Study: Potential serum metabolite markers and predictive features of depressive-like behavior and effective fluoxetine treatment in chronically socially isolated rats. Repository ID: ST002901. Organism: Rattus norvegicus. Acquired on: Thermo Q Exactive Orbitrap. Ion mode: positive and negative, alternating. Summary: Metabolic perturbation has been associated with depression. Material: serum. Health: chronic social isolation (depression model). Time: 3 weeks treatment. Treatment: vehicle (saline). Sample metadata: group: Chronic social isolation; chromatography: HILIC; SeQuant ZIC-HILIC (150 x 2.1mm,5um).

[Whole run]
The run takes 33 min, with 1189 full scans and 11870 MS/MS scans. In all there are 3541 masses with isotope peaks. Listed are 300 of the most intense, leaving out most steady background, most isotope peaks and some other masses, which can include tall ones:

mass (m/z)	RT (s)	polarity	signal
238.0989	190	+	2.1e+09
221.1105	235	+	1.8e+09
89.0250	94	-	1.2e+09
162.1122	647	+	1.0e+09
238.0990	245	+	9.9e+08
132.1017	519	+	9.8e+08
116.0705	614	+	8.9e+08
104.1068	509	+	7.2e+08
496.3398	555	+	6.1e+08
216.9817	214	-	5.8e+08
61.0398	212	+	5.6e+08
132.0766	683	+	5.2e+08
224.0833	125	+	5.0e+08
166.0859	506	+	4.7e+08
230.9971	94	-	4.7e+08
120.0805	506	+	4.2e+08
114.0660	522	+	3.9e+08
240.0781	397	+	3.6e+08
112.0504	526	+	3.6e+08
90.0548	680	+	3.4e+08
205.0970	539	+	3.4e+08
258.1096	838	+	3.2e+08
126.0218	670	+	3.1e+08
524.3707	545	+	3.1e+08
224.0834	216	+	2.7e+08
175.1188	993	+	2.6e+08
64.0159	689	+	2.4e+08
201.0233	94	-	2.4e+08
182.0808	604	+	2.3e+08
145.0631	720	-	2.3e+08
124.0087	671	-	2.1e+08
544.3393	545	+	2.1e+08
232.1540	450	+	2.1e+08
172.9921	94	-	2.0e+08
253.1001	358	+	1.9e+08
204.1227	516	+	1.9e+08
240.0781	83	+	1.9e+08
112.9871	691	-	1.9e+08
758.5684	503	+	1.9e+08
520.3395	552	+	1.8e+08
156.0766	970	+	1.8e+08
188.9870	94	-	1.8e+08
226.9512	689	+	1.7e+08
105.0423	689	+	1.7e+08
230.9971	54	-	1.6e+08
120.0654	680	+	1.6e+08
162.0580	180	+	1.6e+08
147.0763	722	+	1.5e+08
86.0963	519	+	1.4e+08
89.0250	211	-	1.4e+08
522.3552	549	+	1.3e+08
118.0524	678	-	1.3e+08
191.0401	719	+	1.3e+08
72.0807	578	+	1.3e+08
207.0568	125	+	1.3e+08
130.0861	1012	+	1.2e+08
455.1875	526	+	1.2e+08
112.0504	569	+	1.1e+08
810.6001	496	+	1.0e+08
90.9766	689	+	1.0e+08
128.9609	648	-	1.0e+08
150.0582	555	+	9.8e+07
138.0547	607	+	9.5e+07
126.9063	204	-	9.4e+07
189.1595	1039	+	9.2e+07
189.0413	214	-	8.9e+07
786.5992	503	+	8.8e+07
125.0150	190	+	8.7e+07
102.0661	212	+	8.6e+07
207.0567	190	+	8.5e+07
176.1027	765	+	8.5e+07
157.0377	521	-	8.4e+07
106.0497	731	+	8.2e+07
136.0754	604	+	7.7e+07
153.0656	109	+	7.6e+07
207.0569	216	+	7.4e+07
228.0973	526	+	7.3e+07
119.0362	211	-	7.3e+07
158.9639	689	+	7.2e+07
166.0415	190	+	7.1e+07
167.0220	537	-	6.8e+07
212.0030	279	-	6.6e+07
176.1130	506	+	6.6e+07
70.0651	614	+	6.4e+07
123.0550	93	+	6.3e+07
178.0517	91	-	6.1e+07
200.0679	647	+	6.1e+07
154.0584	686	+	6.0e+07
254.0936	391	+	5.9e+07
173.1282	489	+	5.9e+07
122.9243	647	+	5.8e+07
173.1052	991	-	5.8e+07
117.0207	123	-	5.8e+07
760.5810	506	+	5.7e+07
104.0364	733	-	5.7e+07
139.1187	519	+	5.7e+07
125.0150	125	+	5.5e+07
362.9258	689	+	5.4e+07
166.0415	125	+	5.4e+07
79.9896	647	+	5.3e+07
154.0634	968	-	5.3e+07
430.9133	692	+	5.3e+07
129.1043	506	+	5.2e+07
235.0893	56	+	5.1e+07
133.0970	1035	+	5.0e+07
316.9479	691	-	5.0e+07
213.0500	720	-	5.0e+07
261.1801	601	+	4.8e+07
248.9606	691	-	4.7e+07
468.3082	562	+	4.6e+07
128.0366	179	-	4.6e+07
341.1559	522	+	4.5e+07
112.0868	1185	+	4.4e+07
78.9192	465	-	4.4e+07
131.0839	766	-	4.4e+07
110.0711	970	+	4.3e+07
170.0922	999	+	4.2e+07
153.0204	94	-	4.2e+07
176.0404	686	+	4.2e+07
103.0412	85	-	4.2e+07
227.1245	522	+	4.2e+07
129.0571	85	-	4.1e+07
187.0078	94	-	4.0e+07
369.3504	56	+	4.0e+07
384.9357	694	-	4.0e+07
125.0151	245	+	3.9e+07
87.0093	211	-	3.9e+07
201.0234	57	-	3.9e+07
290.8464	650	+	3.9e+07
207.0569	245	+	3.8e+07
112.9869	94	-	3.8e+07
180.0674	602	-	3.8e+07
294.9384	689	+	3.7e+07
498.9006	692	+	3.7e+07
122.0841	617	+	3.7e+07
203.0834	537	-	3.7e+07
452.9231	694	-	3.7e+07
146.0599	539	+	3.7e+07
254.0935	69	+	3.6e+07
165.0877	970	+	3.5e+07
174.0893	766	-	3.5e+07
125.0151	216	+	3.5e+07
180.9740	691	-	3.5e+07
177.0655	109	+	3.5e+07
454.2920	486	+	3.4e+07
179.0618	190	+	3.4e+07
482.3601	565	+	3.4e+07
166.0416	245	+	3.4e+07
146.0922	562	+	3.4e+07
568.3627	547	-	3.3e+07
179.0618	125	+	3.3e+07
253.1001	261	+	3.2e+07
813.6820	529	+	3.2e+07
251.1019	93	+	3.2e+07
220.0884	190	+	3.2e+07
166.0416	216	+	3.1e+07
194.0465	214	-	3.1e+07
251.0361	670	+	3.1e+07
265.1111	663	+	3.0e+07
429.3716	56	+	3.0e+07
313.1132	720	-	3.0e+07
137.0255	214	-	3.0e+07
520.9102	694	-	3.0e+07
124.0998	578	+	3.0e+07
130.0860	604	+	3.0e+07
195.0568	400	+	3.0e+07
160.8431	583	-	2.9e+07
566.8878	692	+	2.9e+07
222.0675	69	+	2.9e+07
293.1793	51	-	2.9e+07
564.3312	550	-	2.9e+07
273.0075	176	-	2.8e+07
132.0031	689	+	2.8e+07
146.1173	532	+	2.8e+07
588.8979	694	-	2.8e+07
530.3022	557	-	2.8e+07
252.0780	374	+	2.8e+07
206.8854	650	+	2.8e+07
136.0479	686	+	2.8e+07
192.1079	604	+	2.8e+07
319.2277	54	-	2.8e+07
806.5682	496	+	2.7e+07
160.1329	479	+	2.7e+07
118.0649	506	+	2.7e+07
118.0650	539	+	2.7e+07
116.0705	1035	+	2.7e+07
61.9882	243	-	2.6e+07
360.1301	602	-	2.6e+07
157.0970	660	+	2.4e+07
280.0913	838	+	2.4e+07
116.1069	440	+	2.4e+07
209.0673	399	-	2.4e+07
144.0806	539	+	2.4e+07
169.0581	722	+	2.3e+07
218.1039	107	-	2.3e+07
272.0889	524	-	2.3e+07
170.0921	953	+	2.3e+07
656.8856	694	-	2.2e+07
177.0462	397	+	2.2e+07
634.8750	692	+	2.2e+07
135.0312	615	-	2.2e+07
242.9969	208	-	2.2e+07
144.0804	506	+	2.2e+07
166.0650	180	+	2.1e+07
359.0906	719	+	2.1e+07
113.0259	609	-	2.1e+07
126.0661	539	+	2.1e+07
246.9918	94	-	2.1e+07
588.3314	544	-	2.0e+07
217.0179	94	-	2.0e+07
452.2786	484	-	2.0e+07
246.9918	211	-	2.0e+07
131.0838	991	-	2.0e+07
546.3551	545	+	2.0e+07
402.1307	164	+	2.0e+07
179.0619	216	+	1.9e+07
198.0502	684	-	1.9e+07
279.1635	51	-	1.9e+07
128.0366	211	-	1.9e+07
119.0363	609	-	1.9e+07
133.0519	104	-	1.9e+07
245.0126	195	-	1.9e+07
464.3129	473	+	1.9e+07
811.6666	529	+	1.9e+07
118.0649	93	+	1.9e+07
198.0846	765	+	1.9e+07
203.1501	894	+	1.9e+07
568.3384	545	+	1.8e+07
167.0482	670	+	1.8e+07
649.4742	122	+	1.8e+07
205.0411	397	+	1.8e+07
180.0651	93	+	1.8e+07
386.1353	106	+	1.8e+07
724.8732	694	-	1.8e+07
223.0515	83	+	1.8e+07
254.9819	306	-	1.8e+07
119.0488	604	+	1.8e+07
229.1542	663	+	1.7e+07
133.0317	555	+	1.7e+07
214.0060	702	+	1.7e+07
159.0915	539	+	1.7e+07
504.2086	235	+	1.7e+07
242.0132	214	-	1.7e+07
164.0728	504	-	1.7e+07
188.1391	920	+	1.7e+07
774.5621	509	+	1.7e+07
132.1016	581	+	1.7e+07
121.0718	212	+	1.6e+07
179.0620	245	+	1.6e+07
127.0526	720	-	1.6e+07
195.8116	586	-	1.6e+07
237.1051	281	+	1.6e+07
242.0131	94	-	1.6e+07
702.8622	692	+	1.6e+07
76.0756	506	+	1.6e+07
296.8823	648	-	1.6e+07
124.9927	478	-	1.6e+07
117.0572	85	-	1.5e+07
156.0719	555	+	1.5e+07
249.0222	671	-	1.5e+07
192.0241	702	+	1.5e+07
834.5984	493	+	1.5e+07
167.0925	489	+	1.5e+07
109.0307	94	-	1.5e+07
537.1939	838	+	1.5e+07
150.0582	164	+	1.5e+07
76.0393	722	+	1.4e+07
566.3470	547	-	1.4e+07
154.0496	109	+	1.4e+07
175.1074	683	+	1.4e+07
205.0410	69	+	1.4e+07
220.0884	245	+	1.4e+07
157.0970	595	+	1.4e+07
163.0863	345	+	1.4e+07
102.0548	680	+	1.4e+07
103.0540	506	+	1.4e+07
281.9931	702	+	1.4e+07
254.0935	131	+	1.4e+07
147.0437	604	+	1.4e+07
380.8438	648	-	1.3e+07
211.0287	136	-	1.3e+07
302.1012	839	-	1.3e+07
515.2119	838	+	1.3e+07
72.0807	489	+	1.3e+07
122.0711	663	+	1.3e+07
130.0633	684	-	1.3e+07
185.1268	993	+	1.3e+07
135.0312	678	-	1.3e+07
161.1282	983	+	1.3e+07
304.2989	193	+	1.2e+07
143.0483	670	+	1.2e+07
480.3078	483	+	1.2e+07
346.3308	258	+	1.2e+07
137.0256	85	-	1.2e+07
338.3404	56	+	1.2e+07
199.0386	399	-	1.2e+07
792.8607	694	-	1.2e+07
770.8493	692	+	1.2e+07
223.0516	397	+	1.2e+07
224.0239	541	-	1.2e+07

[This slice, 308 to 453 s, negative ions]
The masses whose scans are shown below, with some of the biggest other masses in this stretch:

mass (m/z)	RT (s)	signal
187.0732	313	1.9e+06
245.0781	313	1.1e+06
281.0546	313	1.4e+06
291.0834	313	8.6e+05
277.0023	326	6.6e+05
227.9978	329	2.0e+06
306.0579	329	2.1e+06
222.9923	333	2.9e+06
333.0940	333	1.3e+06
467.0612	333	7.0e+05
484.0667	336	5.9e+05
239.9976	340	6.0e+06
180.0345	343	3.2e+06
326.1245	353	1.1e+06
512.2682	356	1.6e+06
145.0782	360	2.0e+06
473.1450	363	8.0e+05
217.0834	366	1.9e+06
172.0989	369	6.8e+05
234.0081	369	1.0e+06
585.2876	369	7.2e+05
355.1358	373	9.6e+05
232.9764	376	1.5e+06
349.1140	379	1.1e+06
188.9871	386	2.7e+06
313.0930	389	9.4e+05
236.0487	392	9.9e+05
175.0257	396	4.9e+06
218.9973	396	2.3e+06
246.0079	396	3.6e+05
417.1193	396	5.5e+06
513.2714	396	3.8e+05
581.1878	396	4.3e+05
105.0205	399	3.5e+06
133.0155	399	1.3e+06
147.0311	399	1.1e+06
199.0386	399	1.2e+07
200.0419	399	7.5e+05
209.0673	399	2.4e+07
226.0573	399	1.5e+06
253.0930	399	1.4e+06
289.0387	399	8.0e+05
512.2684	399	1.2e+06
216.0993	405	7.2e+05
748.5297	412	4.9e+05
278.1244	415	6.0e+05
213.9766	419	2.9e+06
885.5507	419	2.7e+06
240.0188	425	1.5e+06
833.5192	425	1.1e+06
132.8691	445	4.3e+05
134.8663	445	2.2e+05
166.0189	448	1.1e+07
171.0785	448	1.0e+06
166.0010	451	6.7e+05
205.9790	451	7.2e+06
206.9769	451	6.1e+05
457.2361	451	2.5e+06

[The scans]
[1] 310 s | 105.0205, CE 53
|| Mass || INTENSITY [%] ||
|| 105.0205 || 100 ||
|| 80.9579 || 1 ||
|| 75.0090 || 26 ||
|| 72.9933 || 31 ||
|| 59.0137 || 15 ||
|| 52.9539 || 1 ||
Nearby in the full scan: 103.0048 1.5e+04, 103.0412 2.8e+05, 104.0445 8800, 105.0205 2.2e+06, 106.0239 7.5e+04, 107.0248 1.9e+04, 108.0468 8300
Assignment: No confident match or formula.

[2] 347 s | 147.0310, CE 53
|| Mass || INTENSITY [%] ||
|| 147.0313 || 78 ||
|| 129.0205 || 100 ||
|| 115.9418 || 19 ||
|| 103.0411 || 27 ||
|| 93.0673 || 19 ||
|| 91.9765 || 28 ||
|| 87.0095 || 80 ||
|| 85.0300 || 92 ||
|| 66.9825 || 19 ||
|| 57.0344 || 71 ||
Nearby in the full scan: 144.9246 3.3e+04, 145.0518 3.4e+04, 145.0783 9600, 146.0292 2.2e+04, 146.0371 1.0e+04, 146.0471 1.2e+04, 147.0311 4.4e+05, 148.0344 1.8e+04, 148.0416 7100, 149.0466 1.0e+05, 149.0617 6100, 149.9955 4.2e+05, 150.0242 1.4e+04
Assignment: Ion formula C5H7O5-; adduct and structure open. (p = 0.92).
Assigned peaks: 57.0344 C3H5O- (loss of C2H2O4); 85.0300 C4H5O2- (loss of CH2O3); 87.0095 C3H3O3- (loss of C2H4O2); 103.0411 C4H7O3- (loss of CO2); 129.0205 C5H5O4- (loss of H2O); 147.0313 C5H7O5- (precursor)

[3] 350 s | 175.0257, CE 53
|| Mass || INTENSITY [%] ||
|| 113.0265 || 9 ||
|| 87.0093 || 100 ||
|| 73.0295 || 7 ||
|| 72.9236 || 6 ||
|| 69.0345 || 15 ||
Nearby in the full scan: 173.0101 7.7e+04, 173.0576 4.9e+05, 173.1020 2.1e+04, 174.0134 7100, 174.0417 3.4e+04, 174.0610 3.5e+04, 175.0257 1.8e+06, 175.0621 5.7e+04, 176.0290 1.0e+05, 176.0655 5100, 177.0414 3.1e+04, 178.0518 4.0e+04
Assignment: Ion formula probably C6H7O6-. (p = 0.86).
Assigned peaks: 69.0345 C4H5O-; 73.0295 C3H5O2-; 87.0093 C3H3O3- (loss of C3H4O3)

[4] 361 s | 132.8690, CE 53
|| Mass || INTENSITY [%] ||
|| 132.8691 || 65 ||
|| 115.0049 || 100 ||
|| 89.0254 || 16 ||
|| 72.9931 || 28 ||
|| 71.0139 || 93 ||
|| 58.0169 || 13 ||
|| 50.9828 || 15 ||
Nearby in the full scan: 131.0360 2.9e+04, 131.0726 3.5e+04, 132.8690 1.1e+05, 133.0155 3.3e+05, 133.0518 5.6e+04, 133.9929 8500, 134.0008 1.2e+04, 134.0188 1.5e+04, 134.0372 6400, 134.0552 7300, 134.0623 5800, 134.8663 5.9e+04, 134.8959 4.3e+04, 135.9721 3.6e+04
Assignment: Unassigned. The spectrum may be mixed.

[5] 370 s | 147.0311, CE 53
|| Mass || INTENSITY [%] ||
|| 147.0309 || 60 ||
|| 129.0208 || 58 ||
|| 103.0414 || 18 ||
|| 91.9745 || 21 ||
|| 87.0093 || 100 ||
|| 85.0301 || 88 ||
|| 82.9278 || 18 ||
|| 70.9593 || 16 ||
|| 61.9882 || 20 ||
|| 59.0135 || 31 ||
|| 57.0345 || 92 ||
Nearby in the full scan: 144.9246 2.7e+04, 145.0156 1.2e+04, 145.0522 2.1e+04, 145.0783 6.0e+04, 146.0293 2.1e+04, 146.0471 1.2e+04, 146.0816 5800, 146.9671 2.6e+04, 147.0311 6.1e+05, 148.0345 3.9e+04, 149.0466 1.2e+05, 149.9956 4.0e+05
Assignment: Ion formula C5H7O5-; adduct and structure open. (p = 0.92).
Assigned peaks: 57.0345 C3H5O- (loss of C2H2O4); 59.0135 C2H3O2- (loss of C3H4O3); 85.0301 C4H5O2- (loss of CH2O3); 87.0093 C3H3O3- (loss of C2H4O2); 103.0414 C4H7O3- (loss of CO2); 147.0309 C5H7O5- (precursor)

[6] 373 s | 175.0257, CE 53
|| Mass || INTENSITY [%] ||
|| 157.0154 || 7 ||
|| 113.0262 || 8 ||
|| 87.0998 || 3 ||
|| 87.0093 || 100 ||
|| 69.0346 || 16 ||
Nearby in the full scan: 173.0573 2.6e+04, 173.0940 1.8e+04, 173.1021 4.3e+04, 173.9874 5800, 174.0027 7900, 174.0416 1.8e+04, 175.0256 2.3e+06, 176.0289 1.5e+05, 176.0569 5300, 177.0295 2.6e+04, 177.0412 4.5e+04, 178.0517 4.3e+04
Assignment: Ion formula probably C6H7O6-. (p = 0.86).
Assigned peaks: 69.0346 C4H5O-; 87.0093 C3H3O3- (loss of C3H4O3); 157.0154 C6H5O5- (loss of H2O)

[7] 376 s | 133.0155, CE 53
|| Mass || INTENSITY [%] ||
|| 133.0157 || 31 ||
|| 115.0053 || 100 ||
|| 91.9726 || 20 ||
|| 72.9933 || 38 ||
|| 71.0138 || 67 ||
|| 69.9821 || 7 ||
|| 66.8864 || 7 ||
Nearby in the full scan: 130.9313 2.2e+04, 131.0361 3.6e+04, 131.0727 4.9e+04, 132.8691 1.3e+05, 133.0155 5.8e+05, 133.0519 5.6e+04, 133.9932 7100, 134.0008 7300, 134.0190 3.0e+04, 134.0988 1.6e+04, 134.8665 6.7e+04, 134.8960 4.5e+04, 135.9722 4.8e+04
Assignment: Neutral losses: H2O to 115.0053.

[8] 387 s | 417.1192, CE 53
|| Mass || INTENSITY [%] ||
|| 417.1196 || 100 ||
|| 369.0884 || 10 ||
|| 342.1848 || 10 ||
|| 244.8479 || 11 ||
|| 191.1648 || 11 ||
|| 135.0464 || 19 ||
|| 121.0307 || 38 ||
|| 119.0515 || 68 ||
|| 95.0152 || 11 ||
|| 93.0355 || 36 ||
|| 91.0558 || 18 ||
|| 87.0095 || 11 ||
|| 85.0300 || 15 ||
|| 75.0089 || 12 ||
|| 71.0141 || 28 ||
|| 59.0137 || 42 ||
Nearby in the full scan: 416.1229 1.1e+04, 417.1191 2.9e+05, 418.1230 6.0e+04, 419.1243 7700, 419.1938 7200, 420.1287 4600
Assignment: Ion formula probably C21H21O9-. (p = 0.57).
Assigned peaks: 59.0137 C2H3O2-; 71.0141 C3H3O2-; 75.0089 C2H3O3-; 85.0300 C4H5O2-; 87.0095 C3H3O3-; 91.0558 C7H7-; 93.0355 C6H5O-; 95.0152 C5H3O2-; 119.0515 C8H7O-; 121.0307 C7H5O2-; 135.0464 C8H7O2-; 417.1196 C21H21O9- (precursor)
Candidates for C21H22O9 [M-H]-, with the chance of each: 0.24 Equol 7-O-glucuronide, O=C(O)C1OC(Oc2ccc3c(c2)OCC(c2ccc(O)cc2)C3)C(O)C(O)C1O; 0.76 not listed

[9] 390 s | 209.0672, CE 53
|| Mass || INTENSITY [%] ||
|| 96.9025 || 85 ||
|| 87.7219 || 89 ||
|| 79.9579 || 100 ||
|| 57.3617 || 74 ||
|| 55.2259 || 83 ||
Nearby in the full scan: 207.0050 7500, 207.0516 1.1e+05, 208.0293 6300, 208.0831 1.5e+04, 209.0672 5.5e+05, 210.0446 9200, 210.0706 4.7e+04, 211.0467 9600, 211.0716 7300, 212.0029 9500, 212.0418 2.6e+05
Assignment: Ion formula probably C7H13O7-. Another ion of the same compound would help confirm this. Much of the strong signal is not assigned to this ion.

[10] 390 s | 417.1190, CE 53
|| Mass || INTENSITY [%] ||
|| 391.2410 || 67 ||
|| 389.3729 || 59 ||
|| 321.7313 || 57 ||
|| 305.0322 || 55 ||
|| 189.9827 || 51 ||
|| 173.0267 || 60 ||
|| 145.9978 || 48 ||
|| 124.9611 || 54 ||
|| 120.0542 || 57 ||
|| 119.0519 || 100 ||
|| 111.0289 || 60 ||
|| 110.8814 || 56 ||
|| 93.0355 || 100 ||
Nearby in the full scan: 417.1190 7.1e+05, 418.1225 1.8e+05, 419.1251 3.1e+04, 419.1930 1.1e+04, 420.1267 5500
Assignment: Ion formula C21H21O9-; adduct and structure open. A better scan would help confirm this. Much of the strong signal is not assigned to this ion.

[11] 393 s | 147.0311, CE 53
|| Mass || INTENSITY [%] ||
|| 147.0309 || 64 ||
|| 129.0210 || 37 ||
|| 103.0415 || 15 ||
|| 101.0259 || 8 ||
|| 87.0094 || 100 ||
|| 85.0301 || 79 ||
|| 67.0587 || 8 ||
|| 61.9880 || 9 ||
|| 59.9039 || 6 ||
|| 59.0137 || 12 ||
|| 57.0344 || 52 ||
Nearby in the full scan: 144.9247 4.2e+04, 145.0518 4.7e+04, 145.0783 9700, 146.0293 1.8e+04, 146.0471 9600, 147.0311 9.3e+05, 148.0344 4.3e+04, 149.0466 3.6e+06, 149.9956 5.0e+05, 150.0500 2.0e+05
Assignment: Ion formula C5H7O5-; adduct and structure open. (p = 0.92).
Assigned peaks: 57.0344 C3H5O- (loss of C2H2O4); 59.0137 C2H3O2- (loss of C3H4O3); 85.0301 C4H5O2- (loss of CH2O3); 87.0094 C3H3O3- (loss of C2H4O2); 147.0309 C5H7O5- (precursor)

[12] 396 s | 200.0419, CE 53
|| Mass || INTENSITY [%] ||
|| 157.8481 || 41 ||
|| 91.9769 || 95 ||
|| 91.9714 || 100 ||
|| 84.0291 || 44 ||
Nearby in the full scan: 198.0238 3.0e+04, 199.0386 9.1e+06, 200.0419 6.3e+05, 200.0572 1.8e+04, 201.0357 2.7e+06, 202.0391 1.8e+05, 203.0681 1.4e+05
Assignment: Likely inorganic or metal-containing ion. (p = 0.65)

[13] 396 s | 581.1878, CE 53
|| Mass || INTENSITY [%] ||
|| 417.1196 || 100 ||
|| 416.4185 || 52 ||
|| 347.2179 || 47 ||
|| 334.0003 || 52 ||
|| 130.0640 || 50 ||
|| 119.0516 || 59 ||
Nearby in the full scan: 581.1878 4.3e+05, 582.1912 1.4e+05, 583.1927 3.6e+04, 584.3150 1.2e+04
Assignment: Ion formula probably C27H33O14-. A better scan would help confirm this. (p = 0.80).
Assigned peaks: 119.0516 C8H7O-; 417.1196 C21H21O9-

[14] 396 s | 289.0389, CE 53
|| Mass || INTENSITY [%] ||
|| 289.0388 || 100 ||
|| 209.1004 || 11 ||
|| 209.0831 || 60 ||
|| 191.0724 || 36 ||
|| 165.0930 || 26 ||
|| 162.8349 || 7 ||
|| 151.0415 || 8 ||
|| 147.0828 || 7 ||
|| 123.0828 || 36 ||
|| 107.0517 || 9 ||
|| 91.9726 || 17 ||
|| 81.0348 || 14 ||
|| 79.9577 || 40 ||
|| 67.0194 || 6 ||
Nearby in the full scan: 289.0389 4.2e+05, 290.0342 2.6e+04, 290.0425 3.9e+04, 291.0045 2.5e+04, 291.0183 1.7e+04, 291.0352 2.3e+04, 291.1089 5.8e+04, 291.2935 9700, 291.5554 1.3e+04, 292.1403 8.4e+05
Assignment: Likely formula C11H14O7S ([M-H]-, ion C11H13O7S-). (p = 0.80).
Assigned peaks: 67.0194 C4H3O-; 81.0348 C5H5O-; 123.0828 C8H11O-; 147.0828 C10H11O-; 151.0415 C8H7O3-; 165.0930 C10H13O2-; 191.0724 C11H11O3- (loss of H2O4S); 209.0831 C11H13O4- (loss of SO3); 289.0388 C11H13O7S- (precursor)

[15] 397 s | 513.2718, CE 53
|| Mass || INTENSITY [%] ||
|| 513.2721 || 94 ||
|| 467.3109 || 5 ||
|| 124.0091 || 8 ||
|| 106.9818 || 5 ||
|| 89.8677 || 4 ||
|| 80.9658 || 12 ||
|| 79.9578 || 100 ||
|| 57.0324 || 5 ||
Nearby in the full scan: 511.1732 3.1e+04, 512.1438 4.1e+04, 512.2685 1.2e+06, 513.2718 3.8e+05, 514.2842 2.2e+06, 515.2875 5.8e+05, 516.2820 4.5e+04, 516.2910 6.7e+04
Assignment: Ion formula probably C26H42NO7S-. What was isolated is the M+1 isotope of that ion. (p = 0.68)

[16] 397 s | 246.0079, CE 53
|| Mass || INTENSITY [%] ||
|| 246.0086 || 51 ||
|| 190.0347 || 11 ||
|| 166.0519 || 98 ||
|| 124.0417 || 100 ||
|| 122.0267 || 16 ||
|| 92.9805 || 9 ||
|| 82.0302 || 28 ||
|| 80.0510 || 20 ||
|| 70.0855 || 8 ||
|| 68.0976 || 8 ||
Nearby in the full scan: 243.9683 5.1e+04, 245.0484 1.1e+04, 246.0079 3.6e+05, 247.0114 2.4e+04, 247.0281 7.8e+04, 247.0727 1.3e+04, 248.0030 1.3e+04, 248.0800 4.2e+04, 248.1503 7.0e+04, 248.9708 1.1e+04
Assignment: Ion formula probably C8H8NO6S-. (p = 0.81). Class: Organic sulfuric acids and derivatives.
Assigned peaks: 80.0510 C5H6N-; 82.0302 C4H4NO-; 124.0417 C6H6NO2-; 166.0519 C8H8NO3- (loss of SO3); 246.0086 C8H8NO6S- (precursor)
Candidates for C8H9NO6S [M-H]-, with the chance of each: 0.20 CC(=O)Nc1cc(O)cc(OS(=O)(=O)O)c1 (in silico); 0.80 not listed

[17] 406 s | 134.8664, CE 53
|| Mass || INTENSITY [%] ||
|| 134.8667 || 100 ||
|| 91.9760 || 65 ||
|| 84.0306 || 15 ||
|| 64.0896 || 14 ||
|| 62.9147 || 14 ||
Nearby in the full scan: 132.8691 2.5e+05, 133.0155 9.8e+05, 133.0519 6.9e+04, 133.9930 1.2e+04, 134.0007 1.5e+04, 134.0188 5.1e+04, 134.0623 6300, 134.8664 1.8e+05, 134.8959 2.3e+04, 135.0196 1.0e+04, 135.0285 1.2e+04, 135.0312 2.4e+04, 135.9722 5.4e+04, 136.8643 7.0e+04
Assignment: Likely inorganic or metal-containing ion. (p = 0.65)

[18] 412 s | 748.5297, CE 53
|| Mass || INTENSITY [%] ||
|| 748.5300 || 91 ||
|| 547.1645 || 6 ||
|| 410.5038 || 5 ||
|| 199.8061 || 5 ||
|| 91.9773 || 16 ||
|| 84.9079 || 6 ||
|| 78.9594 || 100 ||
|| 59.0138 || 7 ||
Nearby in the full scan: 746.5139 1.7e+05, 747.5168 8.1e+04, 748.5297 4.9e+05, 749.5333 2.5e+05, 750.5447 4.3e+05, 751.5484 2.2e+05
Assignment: Candidate ion formulas, none certain: C43H75NO7P-, score 0.32.

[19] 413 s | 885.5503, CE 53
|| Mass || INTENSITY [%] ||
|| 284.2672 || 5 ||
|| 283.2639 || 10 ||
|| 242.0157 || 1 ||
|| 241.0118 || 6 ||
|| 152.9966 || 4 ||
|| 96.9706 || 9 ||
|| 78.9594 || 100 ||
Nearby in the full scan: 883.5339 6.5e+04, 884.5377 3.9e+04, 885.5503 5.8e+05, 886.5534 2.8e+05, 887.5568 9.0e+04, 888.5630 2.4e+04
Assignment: Likely the lipid PI 38:4 (C47H83O13P, [M-H]-). (p = 0.82).
Assigned peaks: 78.9594 O3P-; 96.9706 H2O4P-; 241.0118 C6H10O8P-

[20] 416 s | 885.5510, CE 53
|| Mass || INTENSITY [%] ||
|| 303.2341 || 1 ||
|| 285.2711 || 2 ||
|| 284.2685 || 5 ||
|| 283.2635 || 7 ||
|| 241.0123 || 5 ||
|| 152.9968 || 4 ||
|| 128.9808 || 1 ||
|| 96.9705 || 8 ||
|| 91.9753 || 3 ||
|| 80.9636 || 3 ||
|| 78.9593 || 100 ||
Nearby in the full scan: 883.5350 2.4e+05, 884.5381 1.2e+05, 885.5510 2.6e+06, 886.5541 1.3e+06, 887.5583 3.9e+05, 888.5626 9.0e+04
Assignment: Likely the lipid PI 38:4 (C47H83O13P, [M-H]-). (p = 0.82).
Assigned peaks: 78.9593 O3P-; 96.9705 H2O4P-; 152.9968 C3H6O5P-; 241.0123 C6H10O8P-

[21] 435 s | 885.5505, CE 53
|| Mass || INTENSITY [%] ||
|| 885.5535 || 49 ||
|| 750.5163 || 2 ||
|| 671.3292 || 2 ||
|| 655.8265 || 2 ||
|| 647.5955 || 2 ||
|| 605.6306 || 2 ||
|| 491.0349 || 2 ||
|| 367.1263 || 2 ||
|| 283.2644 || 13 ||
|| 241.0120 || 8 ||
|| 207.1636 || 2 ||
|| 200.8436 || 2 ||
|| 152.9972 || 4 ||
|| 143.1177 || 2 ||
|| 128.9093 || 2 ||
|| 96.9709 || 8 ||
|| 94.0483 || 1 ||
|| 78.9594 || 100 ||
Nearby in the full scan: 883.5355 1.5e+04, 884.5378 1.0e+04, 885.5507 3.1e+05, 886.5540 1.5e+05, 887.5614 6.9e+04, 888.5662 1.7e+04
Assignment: Likely the lipid PI 38:4 (C47H83O13P, [M-H]-). (p = 0.81).
Assigned peaks: 78.9594 O3P-; 96.9709 H2O4P-; 152.9972 C3H6O5P-; 241.0120 C6H10O8P-; 283.2644 C18H35O2-; 885.5535 C47H82O13P- (precursor)

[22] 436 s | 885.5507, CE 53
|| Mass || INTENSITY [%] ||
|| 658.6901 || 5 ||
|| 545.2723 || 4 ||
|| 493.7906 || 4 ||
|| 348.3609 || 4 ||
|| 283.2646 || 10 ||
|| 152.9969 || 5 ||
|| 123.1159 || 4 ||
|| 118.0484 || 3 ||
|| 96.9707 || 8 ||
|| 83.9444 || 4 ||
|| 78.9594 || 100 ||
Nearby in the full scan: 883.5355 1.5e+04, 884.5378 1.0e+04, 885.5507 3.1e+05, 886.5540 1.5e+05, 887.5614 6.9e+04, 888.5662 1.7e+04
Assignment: Likely the lipid PI 38:4 (C47H83O13P, [M-H]-). (p = 0.80).
Assigned peaks: 78.9594 O3P-; 96.9707 H2O4P-; 152.9969 C3H6O5P-; 283.2646 C18H35O2-

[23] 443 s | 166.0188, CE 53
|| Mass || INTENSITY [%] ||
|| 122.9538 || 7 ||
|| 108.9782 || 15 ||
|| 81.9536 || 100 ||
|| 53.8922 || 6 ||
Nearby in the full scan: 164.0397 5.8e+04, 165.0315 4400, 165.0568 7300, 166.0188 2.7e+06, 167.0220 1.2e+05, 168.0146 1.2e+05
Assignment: Likely inorganic or metal-containing ion. A better scan would help confirm this. (p = 0.78)

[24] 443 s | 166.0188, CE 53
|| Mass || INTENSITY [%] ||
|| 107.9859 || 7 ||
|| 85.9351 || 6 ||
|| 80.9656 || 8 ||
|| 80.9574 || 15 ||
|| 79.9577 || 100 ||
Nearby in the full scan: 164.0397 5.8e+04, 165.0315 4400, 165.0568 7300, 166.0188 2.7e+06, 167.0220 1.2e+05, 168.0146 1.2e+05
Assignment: Likely inorganic or metal-containing ion. (p = 0.80)

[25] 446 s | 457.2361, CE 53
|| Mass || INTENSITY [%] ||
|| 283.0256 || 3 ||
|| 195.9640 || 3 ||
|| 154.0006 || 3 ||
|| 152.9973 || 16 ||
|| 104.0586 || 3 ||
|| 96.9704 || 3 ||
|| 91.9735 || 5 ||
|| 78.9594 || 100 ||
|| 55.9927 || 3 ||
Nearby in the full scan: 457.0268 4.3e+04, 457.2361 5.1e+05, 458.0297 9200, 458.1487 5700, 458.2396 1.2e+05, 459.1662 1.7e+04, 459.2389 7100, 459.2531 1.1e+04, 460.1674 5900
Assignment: A weak lead: LPA 20:4, C23H39O7P, [M-H]-. A better scan would help confirm this. (p = 0.56).
Assigned peaks: 78.9594 O3P-; 152.9973 C3H6O5P-

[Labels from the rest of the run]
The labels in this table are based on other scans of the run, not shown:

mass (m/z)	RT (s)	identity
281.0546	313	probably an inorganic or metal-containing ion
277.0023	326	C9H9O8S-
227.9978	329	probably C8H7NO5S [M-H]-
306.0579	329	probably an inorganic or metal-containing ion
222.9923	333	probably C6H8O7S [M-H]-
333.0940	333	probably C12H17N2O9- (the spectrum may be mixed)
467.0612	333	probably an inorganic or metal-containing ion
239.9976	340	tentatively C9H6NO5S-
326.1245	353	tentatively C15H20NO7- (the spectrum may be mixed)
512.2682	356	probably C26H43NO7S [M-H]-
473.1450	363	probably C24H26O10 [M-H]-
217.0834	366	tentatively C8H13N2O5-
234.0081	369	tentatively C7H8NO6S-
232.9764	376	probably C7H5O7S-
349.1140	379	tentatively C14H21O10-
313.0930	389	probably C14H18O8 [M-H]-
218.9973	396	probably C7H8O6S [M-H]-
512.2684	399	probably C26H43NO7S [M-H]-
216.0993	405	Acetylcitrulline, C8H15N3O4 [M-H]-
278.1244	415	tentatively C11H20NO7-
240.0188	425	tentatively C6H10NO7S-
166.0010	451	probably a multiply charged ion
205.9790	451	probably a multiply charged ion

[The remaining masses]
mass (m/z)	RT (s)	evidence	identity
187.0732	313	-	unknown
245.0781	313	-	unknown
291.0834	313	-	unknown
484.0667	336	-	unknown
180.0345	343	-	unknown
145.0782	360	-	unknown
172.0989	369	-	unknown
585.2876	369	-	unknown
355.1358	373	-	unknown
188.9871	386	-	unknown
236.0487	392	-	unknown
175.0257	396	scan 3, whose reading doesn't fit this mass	unknown
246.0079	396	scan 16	tentatively C8H8NO6S-
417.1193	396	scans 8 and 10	tentatively C21H21O9-
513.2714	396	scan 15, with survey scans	probably an isotope peak of 512.2684
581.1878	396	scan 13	tentatively C27H33O14-
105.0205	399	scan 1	unknown
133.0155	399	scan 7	unknown
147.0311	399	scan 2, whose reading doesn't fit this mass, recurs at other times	unknown (perhaps background, or a peak's tail)
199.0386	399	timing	probably [M+Cl]- of the molecule that gives 209.0673 (tentatively C6H12O5)
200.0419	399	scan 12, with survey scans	probably an isotope peak of 199.0386
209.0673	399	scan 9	tentatively C7H13O7- (the spectrum may be mixed), which with 199.0386 and 226.0573 fits [M+HCOO]- of C6H12O5
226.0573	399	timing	probably [M+NO3]- of the molecule that gives 209.0673 (tentatively C6H12O5)
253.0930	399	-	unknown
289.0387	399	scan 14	probably C11H14O7S [M-H]-
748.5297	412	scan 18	unknown
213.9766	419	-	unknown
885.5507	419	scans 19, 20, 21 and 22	likely PI 38:4, C47H83O13P [M-H]-
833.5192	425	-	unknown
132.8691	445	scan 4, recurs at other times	unknown (perhaps background, or a peak's tail)
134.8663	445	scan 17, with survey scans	probably an isotope peak of 132.8691
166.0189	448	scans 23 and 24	probably an inorganic or metal-containing ion
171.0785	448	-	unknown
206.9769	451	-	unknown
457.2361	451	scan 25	tentatively LPA 20:4, C23H39O7P [M-H]-

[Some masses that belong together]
- At 399 s, 3 masses probably come from one molecule, C6H12O5: 209.0673 [M+HCOO]-, 199.0386 [M+Cl]- and 226.0573 [M+NO3]-.